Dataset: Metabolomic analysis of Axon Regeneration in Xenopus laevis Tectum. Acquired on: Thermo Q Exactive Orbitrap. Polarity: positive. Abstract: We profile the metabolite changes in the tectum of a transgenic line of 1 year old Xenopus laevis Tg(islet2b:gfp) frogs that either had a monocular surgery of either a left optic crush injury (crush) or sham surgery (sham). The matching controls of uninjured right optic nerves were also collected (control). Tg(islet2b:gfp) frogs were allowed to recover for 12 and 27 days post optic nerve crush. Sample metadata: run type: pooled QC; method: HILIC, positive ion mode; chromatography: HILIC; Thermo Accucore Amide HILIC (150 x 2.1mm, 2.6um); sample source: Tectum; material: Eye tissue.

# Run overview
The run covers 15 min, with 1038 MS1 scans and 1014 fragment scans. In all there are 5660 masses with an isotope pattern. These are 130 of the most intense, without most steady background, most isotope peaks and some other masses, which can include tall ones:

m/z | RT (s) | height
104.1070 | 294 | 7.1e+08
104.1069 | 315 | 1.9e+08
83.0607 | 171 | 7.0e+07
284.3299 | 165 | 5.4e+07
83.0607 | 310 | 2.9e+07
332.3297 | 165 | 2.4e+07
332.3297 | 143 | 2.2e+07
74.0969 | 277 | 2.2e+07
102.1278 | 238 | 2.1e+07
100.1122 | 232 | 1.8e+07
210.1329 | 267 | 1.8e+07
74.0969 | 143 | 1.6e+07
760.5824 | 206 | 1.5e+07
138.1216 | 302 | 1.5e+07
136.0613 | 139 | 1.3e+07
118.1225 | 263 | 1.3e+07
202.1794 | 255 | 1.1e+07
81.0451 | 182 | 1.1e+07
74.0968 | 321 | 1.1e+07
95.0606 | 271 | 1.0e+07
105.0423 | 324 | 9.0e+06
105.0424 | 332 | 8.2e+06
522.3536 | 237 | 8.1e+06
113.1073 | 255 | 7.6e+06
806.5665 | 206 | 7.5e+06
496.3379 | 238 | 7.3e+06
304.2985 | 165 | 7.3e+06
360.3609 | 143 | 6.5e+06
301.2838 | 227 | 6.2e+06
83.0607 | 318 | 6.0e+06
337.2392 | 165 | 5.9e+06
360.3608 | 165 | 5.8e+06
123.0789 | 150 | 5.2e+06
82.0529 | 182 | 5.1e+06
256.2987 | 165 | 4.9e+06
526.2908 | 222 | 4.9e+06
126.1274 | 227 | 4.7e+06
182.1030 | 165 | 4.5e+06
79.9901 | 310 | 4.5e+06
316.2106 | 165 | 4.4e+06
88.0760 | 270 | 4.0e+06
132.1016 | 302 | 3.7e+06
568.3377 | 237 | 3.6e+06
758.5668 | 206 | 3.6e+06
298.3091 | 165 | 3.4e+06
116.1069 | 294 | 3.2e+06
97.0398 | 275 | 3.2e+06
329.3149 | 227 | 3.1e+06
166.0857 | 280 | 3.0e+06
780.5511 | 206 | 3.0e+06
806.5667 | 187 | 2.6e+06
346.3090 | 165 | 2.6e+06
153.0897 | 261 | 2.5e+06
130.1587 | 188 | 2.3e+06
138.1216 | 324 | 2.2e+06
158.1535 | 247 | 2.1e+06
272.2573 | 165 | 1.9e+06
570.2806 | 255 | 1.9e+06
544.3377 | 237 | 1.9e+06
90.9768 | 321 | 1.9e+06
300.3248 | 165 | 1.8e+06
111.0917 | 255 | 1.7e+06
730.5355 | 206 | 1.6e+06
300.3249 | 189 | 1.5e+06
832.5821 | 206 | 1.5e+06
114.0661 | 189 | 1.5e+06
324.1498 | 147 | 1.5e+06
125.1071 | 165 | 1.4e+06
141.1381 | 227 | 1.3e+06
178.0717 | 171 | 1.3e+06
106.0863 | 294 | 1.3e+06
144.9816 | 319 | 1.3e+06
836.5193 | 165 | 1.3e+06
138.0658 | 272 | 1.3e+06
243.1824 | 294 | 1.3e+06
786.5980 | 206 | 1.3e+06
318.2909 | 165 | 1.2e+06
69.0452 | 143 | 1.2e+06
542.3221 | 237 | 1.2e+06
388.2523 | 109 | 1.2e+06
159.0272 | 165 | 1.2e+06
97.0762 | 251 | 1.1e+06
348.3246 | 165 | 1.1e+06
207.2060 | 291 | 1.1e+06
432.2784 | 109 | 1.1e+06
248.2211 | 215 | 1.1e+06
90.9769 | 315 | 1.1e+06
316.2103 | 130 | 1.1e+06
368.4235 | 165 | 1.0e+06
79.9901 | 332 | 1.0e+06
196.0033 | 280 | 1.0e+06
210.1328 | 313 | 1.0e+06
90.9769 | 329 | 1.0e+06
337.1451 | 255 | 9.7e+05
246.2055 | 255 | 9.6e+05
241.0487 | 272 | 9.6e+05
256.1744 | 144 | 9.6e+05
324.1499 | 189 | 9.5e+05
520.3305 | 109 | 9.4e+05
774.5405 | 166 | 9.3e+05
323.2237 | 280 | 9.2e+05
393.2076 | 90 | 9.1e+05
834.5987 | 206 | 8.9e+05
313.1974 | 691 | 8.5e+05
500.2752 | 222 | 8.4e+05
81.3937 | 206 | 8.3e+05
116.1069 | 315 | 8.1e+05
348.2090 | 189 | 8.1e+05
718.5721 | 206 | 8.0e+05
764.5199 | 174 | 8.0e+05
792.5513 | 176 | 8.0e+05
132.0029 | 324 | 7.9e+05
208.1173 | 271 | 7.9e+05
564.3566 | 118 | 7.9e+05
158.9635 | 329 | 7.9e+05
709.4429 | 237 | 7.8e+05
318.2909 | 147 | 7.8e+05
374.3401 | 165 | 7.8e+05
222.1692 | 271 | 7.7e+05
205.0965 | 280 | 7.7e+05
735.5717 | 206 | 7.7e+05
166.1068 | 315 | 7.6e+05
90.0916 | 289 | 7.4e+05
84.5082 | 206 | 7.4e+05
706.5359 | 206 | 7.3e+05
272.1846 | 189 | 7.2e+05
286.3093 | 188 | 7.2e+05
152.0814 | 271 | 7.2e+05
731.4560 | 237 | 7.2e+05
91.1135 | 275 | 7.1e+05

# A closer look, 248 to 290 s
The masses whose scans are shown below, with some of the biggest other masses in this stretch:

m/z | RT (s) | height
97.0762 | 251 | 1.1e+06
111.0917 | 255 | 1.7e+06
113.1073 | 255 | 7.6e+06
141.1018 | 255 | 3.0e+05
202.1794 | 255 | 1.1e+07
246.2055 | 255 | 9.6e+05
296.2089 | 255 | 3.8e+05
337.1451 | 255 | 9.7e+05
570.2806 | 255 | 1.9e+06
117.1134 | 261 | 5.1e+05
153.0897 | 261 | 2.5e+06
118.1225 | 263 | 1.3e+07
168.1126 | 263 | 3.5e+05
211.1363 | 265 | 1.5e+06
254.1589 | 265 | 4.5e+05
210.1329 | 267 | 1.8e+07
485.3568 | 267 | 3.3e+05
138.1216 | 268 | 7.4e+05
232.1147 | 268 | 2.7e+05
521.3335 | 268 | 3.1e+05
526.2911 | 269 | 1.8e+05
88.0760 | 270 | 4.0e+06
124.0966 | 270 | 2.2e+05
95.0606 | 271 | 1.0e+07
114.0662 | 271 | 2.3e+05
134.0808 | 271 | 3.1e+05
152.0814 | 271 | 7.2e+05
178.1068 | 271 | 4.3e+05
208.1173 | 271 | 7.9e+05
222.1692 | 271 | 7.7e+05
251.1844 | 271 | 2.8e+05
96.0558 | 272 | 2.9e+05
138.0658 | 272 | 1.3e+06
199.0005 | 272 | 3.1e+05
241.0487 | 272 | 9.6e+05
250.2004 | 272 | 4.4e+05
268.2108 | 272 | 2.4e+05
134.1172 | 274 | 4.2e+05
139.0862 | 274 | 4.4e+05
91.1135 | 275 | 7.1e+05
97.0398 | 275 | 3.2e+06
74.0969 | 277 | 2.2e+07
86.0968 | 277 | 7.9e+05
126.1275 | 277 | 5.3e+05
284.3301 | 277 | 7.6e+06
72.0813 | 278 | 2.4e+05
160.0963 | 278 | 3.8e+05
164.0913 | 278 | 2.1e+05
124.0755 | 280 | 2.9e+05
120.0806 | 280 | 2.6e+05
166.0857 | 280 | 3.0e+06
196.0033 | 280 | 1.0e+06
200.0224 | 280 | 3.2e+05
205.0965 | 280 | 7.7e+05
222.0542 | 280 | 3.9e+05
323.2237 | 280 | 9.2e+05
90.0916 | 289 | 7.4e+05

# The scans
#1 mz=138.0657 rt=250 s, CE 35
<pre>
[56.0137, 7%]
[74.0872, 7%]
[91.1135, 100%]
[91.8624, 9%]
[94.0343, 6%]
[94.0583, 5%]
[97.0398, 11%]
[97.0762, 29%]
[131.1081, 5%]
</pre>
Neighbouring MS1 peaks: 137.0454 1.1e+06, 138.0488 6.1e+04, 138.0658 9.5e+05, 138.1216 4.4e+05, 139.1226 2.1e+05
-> Best ion formula, uncertain: C6H8N3O+. This spectrum alone may not be enough to confirm it. Much of the strong signal is not assigned to this ion.

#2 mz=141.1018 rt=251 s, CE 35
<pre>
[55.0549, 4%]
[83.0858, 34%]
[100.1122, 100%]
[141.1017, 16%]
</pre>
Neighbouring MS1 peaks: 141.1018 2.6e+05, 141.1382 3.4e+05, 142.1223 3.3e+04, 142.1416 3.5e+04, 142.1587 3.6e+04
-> Best ion formula, uncertain: C7H13N2O+. Much of the strong signal is not assigned to this ion. The spectrum may be mixed.

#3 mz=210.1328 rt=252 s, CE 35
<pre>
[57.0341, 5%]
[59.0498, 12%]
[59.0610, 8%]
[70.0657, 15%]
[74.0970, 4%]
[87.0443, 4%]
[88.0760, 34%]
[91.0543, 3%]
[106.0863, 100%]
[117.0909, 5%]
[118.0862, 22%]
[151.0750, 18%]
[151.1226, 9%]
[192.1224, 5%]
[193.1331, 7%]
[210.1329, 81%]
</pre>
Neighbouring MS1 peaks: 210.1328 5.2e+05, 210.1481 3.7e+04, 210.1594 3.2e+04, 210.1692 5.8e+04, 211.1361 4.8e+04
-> [M+H]+ of C8H19NO5; a weak lead is bis-tris, OCCN(CCO)C(CO)(CO)CO or something close to it. Confidence 0.57.
Ranked candidates for C8H19NO5 [M+H]+: 0.29 bis-tris, OCCN(CCO)C(CO)(CO)CO; 0.71 not listed
Fragment ions: 57.0341 C3H5O+; 59.0498 C3H7O+; 70.0657 C4H8N+; 87.0443 C4H7O2+; 88.0760 C4H10NO+; 106.0863 C4H12NO2+; 117.0909 C6H13O2+; 118.0862 C5H12NO2+; 192.1224 C8H18NO4+; 210.1329 C8H20NO5+ (precursor)

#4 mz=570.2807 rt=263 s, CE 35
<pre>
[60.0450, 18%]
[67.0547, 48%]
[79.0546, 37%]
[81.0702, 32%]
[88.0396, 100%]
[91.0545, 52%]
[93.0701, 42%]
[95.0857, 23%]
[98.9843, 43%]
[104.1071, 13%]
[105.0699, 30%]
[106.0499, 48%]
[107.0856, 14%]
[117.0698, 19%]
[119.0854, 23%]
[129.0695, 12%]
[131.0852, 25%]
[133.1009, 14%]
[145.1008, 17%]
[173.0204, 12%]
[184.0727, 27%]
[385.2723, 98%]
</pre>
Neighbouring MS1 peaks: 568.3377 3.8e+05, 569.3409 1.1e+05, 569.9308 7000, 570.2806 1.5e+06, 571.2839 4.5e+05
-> A weak lead: LPS 22:6, C28H44NO9P, [M+H]+. Confidence 0.60.
Fragment ions: 60.0450 C2H6NO+; 67.0547 C5H7+; 79.0546 C6H7+; 81.0702 C6H9+; 88.0396 C3H6NO2+; 91.0545 C7H7+; 93.0701 C7H9+; 95.0857 C7H11+; 98.9843 H4O4P+; 104.1071 C5H14NO+; 105.0699 C8H9+; 106.0499 C3H8NO3+; 107.0856 C8H11+; 117.0698 C9H9+; 119.0854 C9H11+; 129.0695 C10H9+; 131.0852 C10H11+; 133.1009 C10H13+; 145.1008 C11H13+; 173.0204 C3H10O6P+; 184.0727 C5H15NO4P+; 385.2723 C25H37O3+

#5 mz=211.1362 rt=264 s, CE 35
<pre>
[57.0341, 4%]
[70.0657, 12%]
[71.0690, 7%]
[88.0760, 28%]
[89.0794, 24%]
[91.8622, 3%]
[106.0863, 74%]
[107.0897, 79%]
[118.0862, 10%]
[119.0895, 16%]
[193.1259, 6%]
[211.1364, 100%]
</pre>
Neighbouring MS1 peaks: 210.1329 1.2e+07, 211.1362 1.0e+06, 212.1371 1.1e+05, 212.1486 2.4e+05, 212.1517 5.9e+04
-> Ion formula C8H20NO5+; adduct and structure open. Confidence 0.98. Likely class: Organonitrogen compounds. The selected precursor is its M+1 isotope peak.

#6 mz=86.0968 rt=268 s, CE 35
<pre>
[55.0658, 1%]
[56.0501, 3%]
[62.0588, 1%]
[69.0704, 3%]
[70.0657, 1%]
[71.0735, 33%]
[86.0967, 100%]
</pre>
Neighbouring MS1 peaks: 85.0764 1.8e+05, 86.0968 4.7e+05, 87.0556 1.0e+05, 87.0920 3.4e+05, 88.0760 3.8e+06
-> Best ion formula, uncertain: C5H12N+. Confidence 0.84.
Ranked candidates: 0.17 n,n,n-trimethylethenaminium, C=C[N+](C)(C)C as [M]+; 0.07 diethyl(methanidylidene)azanium, [CH-]=[N+](CC)CC as [M+H]+; 0.03 N-ethenyl-N-methylethanamine, C=CN(C)CC as [M+H]+; 0.73 not listed
Fragment ions: 56.0501 C3H6N+; 69.0704 C5H9+; 86.0967 C5H12N+ (precursor)

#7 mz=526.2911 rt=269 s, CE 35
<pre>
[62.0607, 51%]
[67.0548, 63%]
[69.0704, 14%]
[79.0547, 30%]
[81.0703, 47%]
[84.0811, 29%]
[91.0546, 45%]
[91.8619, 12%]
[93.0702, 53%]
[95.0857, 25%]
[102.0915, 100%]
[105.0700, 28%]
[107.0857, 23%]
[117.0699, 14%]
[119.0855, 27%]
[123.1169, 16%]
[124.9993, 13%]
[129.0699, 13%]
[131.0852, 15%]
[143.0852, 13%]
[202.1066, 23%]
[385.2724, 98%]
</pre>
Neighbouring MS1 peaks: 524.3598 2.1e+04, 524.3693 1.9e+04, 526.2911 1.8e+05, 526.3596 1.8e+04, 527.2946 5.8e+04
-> Best ion formula, uncertain: C27H45NO7P+. Confidence 0.55.
Fragment ions: 62.0607 C2H8NO+; 67.0548 C5H7+; 69.0704 C5H9+; 79.0547 C6H7+; 81.0703 C6H9+; 84.0811 C5H10N+; 91.0546 C7H7+; 93.0702 C7H9+; 95.0857 C7H11+; 102.0915 C5H12NO+; 105.0700 C8H9+; 107.0857 C8H11+; 117.0699 C9H9+; 119.0855 C9H11+; 123.1169 C9H15+; 124.9993 C2H6O4P+; 129.0699 C10H9+; 131.0852 C10H11+; 143.0852 C11H11+; 202.1066 C9H16NO4+; 385.2724 C25H37O3+

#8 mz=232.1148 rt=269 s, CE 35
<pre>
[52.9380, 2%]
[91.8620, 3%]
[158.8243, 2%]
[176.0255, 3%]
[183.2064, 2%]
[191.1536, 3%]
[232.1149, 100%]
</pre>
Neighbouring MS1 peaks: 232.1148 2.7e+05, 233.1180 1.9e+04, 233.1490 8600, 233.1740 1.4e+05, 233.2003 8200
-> This mass peaks at the same time as that of scan 3, and together they fit one molecule, C8H19NO5, as [M+H]+ there and [M+Na]+ here. The ion is then C8H19NNaO5+.

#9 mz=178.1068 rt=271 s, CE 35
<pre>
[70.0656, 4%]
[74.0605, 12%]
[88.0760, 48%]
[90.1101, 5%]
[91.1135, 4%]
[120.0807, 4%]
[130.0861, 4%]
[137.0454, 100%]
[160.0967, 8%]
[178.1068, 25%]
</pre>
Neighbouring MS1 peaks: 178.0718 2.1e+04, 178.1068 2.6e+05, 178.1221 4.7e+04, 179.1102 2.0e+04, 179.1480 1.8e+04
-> Likely formula C7H15NO4 ([M+H]+, ion C7H16NO4+). Much of the strong signal is not assigned to this ion.

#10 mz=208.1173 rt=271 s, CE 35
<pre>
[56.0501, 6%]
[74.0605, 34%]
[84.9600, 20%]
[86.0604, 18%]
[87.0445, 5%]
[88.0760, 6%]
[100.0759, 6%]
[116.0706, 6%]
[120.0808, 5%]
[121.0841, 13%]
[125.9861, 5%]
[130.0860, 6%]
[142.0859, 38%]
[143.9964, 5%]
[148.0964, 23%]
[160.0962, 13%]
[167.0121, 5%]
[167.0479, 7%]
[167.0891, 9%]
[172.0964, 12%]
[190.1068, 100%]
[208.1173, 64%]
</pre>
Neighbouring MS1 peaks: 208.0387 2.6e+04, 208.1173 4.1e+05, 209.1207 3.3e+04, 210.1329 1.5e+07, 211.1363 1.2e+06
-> Likely formula C8H17NO5 ([M+H]+, ion C8H18NO5+). Confidence 0.81.
Fragment ions: 56.0501 C3H6N+; 74.0605 C3H8NO+; 86.0604 C4H8NO+; 87.0445 C4H7O2+; 88.0760 C4H10NO+; 100.0759 C5H10NO+; 116.0706 C5H10NO2+; 130.0860 C6H12NO2+; 142.0859 C7H12NO2+; 148.0964 C6H14NO3+; 160.0962 C7H14NO3+; 172.0964 C8H14NO3+; 190.1068 C8H16NO4+; 208.1173 C8H18NO5+ (precursor)

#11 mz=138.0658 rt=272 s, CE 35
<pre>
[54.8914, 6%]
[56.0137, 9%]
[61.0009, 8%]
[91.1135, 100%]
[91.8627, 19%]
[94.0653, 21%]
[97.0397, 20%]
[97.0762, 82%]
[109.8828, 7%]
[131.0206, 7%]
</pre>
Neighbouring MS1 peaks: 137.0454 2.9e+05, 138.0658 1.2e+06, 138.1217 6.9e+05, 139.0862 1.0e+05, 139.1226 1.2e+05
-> Best ion formula, uncertain: C6H8N3O+. This spectrum alone may not be enough to confirm it. Much of the strong signal is not assigned to this ion.

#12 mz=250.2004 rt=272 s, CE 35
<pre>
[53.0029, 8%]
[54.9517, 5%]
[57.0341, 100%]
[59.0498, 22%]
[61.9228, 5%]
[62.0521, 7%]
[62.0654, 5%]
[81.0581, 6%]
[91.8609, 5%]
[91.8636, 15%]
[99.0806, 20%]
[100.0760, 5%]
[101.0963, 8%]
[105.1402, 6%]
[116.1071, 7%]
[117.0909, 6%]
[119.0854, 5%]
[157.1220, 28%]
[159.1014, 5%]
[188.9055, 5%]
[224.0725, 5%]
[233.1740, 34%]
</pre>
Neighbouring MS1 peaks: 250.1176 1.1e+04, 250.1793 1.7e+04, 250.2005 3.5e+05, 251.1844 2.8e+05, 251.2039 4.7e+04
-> Likely formula C12H24O4 ([M+NH4]+, ion C12H28NO4+). Confidence 0.83.
Fragment ions: 53.0029 C3HO+; 57.0341 C3H5O+; 59.0498 C3H7O+; 99.0806 C6H11O+; 101.0963 C6H13O+; 117.0909 C6H13O2+; 119.0854 C9H11+; 157.1220 C9H17O2+; 233.1740 C12H25O4+

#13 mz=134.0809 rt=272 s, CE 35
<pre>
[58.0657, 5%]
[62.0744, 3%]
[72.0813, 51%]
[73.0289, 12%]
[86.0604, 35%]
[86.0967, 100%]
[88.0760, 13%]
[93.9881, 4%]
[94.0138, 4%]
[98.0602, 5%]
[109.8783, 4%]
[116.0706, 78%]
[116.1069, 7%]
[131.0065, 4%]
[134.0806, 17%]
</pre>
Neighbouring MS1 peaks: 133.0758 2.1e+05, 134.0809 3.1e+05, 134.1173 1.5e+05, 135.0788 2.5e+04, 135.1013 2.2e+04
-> Likely formula C5H11NO3 ([M+H]+, ion C5H12NO3+). Confidence 0.98. Likely class: Carboxylic acids and derivatives.
Ranked candidates for C5H11NO3 [M+H]+: 0.06 N-Lactoyl ethanolamine, CC(O)C(=O)NCCO; 0.04 N,N-Bis(2-hydroxyethyl)formamide, O=CN(CCO)CCO; 0.90 not listed
Fragment ions: 58.0657 C3H8N+; 72.0813 C4H10N+; 73.0289 C3H5O2+; 86.0604 C4H8NO+; 88.0760 C4H10NO+; 98.0602 C5H8NO+; 116.0706 C5H10NO2+; 134.0806 C5H12NO3+ (precursor)

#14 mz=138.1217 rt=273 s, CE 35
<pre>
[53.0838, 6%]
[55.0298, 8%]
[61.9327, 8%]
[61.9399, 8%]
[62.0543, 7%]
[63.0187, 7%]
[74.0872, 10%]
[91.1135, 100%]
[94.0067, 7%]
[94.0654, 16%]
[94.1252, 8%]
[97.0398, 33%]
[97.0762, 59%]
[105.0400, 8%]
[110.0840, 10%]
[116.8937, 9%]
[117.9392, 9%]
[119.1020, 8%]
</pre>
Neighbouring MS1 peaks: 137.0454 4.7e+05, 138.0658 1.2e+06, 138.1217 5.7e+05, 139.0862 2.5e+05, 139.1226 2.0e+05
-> No annotation. The spectrum may be mixed.

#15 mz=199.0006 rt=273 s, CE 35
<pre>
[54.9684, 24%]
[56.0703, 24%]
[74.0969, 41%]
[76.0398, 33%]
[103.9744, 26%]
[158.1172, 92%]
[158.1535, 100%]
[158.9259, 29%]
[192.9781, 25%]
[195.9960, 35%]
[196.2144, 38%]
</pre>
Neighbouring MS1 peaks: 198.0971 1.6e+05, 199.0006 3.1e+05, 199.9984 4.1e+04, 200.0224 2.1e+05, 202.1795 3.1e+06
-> Unassigned.

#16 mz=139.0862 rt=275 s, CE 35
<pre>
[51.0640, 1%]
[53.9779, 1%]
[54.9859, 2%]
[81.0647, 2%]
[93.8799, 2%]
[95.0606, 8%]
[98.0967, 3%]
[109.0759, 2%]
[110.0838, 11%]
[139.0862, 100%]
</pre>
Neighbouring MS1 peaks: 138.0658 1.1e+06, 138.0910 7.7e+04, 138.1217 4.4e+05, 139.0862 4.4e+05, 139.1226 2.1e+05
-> Best ion formula, uncertain: C7H11N2O+. Confidence 0.89.
Fragment ions: 95.0606 C5H7N2+; 109.0759 C6H9N2+; 139.0862 C7H11N2O+ (precursor)

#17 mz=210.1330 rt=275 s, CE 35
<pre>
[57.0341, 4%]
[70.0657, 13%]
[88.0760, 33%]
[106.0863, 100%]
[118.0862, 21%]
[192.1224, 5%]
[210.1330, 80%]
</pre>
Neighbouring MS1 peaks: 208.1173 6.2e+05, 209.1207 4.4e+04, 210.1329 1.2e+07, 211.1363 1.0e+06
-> Likely bis-tris, OCCN(CCO)C(CO)(CO)CO (C8H19NO5, [M+H]+). Confidence 0.87. Likely class: Organonitrogen compounds.
Ranked candidates for C8H19NO5 [M+H]+: 0.87 bis-tris, OCCN(CCO)C(CO)(CO)CO; 0.13 not listed
Fragment ions: 70.0657 C4H8N+; 88.0760 C4H10NO+; 106.0863 C4H12NO2+ (*N(CCO)CCO); 118.0862 C5H12NO2+; 192.1224 C8H18NO4+; 210.1330 C8H20NO5+ (precursor)

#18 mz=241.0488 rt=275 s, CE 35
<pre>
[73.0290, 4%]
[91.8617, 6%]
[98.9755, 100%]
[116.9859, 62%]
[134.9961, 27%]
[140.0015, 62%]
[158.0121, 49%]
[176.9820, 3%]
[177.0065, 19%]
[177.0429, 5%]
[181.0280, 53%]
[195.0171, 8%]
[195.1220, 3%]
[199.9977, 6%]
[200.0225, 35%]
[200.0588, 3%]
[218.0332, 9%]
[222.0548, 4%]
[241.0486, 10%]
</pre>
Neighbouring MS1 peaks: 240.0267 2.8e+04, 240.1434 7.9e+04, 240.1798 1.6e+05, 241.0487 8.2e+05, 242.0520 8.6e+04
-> Reads as calcium adduct ion (CaC8H13N2O4+). Confidence 0.88.

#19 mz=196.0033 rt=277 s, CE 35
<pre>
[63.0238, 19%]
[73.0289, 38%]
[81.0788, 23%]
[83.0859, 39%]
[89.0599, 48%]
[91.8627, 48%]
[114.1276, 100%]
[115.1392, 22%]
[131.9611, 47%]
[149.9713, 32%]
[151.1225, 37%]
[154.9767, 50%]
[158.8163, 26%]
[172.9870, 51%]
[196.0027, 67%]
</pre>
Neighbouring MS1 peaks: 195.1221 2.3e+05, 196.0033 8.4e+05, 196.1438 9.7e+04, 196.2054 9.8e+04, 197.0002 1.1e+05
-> Unknown.

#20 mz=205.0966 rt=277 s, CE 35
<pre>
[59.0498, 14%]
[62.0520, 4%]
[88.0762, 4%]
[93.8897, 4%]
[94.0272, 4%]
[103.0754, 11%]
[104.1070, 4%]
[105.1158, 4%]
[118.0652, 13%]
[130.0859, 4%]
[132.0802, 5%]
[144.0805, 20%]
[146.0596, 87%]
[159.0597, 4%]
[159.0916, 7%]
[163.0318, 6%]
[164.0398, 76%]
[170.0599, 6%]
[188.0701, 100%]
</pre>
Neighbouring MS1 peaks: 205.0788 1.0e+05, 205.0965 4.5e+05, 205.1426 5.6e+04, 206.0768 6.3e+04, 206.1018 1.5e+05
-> Neutral losses: NH3 to 188.0701. Small ions: 159.0916 C10H11N2+, 146.0596 C9H8NO+, 144.0805 C10H10N+, 118.0652 C8H8N+, 103.0754 C5H11O2+.

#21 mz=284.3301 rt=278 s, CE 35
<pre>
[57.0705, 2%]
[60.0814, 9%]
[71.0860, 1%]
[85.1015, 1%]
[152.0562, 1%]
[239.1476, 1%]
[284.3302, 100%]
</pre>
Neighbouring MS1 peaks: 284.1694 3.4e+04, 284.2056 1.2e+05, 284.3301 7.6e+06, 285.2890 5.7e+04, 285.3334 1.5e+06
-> Likely formula C19H42N ([M]+, ion C19H42N+). Confidence 1.00. Likely class: Organonitrogen compounds.
Ranked candidates for C19H42N [M]+: 0.14 cetrimonium, CCCCCCCCCCCCCCCC[N+](C)(C)C; 0.86 not listed
Fragment ions: 57.0705 C4H9+; 60.0814 C3H10N+; 71.0860 C5H11+; 85.1015 C6H13+; 284.3302 C19H42N+ (precursor)

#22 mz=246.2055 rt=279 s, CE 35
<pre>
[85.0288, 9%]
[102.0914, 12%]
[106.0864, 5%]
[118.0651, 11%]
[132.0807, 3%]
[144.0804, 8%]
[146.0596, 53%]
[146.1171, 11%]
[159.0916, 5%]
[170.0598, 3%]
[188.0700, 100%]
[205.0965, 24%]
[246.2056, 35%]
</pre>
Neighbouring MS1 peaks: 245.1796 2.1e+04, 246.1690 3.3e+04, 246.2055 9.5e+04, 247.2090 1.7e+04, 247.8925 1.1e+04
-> Best ion formula, uncertain: C13H28NO3+. This spectrum alone may not be enough to confirm it. Much of the strong signal is not assigned to this ion.

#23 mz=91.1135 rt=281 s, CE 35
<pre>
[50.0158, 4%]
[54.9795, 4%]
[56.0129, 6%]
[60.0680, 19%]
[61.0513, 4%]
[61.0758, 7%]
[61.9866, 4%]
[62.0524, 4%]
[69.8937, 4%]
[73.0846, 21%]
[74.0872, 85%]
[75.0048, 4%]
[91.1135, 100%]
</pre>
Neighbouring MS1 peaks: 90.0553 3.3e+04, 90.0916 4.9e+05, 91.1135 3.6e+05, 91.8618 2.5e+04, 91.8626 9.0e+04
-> Neutral losses: NH3 to 74.0872.

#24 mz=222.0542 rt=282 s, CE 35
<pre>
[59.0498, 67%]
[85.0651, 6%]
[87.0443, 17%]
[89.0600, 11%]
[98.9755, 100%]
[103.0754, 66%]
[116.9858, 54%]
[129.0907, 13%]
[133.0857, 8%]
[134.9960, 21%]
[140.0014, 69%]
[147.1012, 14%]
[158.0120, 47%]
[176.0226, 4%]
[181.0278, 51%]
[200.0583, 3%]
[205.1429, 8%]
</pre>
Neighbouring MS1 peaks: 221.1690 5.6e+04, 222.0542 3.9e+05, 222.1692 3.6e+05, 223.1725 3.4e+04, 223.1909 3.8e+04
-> Reads as calcium adduct ion (CaC8H12N3O2+). Confidence 0.70. The spectrum may be mixed.

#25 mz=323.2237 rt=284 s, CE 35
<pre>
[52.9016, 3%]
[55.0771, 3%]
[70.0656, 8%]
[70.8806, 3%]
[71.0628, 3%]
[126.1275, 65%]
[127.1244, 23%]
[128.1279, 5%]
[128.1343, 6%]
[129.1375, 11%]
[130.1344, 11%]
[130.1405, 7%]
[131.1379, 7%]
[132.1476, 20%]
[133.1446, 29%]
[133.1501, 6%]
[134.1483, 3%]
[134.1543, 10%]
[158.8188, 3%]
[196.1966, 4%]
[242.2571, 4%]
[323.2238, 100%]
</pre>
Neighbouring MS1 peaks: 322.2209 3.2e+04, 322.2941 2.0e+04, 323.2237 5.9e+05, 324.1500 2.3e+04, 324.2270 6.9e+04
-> Small ions: 133.1446 C5H17N4+, 126.1275 C8H16N+.

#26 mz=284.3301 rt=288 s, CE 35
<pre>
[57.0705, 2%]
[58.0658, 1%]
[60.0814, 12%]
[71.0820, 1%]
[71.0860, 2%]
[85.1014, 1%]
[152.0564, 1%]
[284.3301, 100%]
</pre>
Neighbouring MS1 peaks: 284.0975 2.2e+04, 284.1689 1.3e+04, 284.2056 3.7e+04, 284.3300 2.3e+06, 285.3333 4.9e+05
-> Likely formula C19H42N ([M]+, ion C19H42N+). Confidence 0.99. Likely class: Organonitrogen compounds.
Ranked candidates for C19H42N [M]+: 0.14 cetrimonium, CCCCCCCCCCCCCCCC[N+](C)(C)C; 0.86 not listed
Fragment ions: 57.0705 C4H9+; 58.0658 C3H8N+; 60.0814 C3H10N+; 71.0860 C5H11+; 85.1014 C6H13+; 284.3301 C19H42N+ (precursor)

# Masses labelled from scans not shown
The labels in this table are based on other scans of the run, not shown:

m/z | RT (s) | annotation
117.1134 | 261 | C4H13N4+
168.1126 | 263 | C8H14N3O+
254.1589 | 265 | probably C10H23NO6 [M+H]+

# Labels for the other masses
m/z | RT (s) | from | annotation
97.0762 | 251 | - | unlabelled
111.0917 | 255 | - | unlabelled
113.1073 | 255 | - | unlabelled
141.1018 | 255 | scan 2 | tentatively C7H13N2O+ (the spectrum may be mixed)
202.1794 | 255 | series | probably a PEG-type polymer or detergent, in a series 44.026 Da apart in neutral mass
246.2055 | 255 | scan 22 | tentatively C13H28NO3+ (the spectrum may be mixed), in a PEG-type series, so probably a contaminant
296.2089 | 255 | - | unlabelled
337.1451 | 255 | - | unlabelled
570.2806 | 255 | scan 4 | tentatively LPS 22:6, C28H44NO9P [M+H]+
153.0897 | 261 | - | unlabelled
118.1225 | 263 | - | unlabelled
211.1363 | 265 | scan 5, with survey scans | probably an isotope peak of 210.1329
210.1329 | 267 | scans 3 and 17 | likely bis-tris, C8H19NO5 [M+H]+, usually a lab contaminant
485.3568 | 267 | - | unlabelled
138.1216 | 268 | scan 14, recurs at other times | unlabelled (perhaps background, or a peak's tail)
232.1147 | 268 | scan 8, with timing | probably [M+Na]+ of the molecule that gives 210.1329 (likely bis-tris), usually a lab contaminant
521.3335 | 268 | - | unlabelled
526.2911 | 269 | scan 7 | tentatively C27H45NO7P+
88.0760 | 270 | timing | probably an in-source fragment of the molecule that gives 210.1329 (likely bis-tris), usually a lab contaminant
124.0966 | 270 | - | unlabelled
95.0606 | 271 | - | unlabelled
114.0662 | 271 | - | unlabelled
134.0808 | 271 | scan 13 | probably C5H11NO3 [M+H]+
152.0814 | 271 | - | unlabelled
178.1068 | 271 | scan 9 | probably C7H15NO4 [M+H]+ (the spectrum may be mixed)
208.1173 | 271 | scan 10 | probably C8H17NO5 [M+H]+
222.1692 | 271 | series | probably a PEG-type polymer or detergent, in a series 44.026 Da apart in neutral mass
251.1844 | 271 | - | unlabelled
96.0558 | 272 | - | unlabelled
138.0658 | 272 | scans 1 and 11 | tentatively C6H8N3O+ (the spectrum may be mixed)
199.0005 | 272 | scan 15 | unlabelled
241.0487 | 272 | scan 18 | probably a calcium adduct ion
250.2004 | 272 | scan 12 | probably C12H24O4 [M+NH4]+
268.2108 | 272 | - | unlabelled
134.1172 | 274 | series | probably a PEG-type polymer or detergent, in a series 44.026 Da apart in neutral mass
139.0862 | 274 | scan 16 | tentatively C7H11N2O+
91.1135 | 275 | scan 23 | unlabelled
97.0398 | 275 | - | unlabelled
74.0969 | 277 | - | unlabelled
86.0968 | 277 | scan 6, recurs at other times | tentatively C5H12N+ (perhaps background, or a peak's tail)
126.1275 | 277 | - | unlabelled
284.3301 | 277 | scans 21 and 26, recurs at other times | probably C19H42N [M]+ (perhaps background, or a peak's tail)
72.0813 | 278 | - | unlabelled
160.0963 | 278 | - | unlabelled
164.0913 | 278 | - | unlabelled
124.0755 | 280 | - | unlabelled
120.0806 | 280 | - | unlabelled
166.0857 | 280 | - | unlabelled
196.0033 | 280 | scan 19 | unlabelled
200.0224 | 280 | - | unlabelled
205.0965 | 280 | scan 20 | unlabelled
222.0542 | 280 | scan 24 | probably a calcium adduct ion
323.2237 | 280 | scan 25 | unlabelled
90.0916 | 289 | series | probably a PEG-type polymer or detergent, in a series 44.026 Da apart in neutral mass

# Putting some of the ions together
- At 267 s, 3 masses probably come from one molecule, likely bis-tris (C8H19NO5), usually a lab contaminant: 210.1329 [M+H]+, 232.1147 [M+Na]+ and 88.0760 fragment.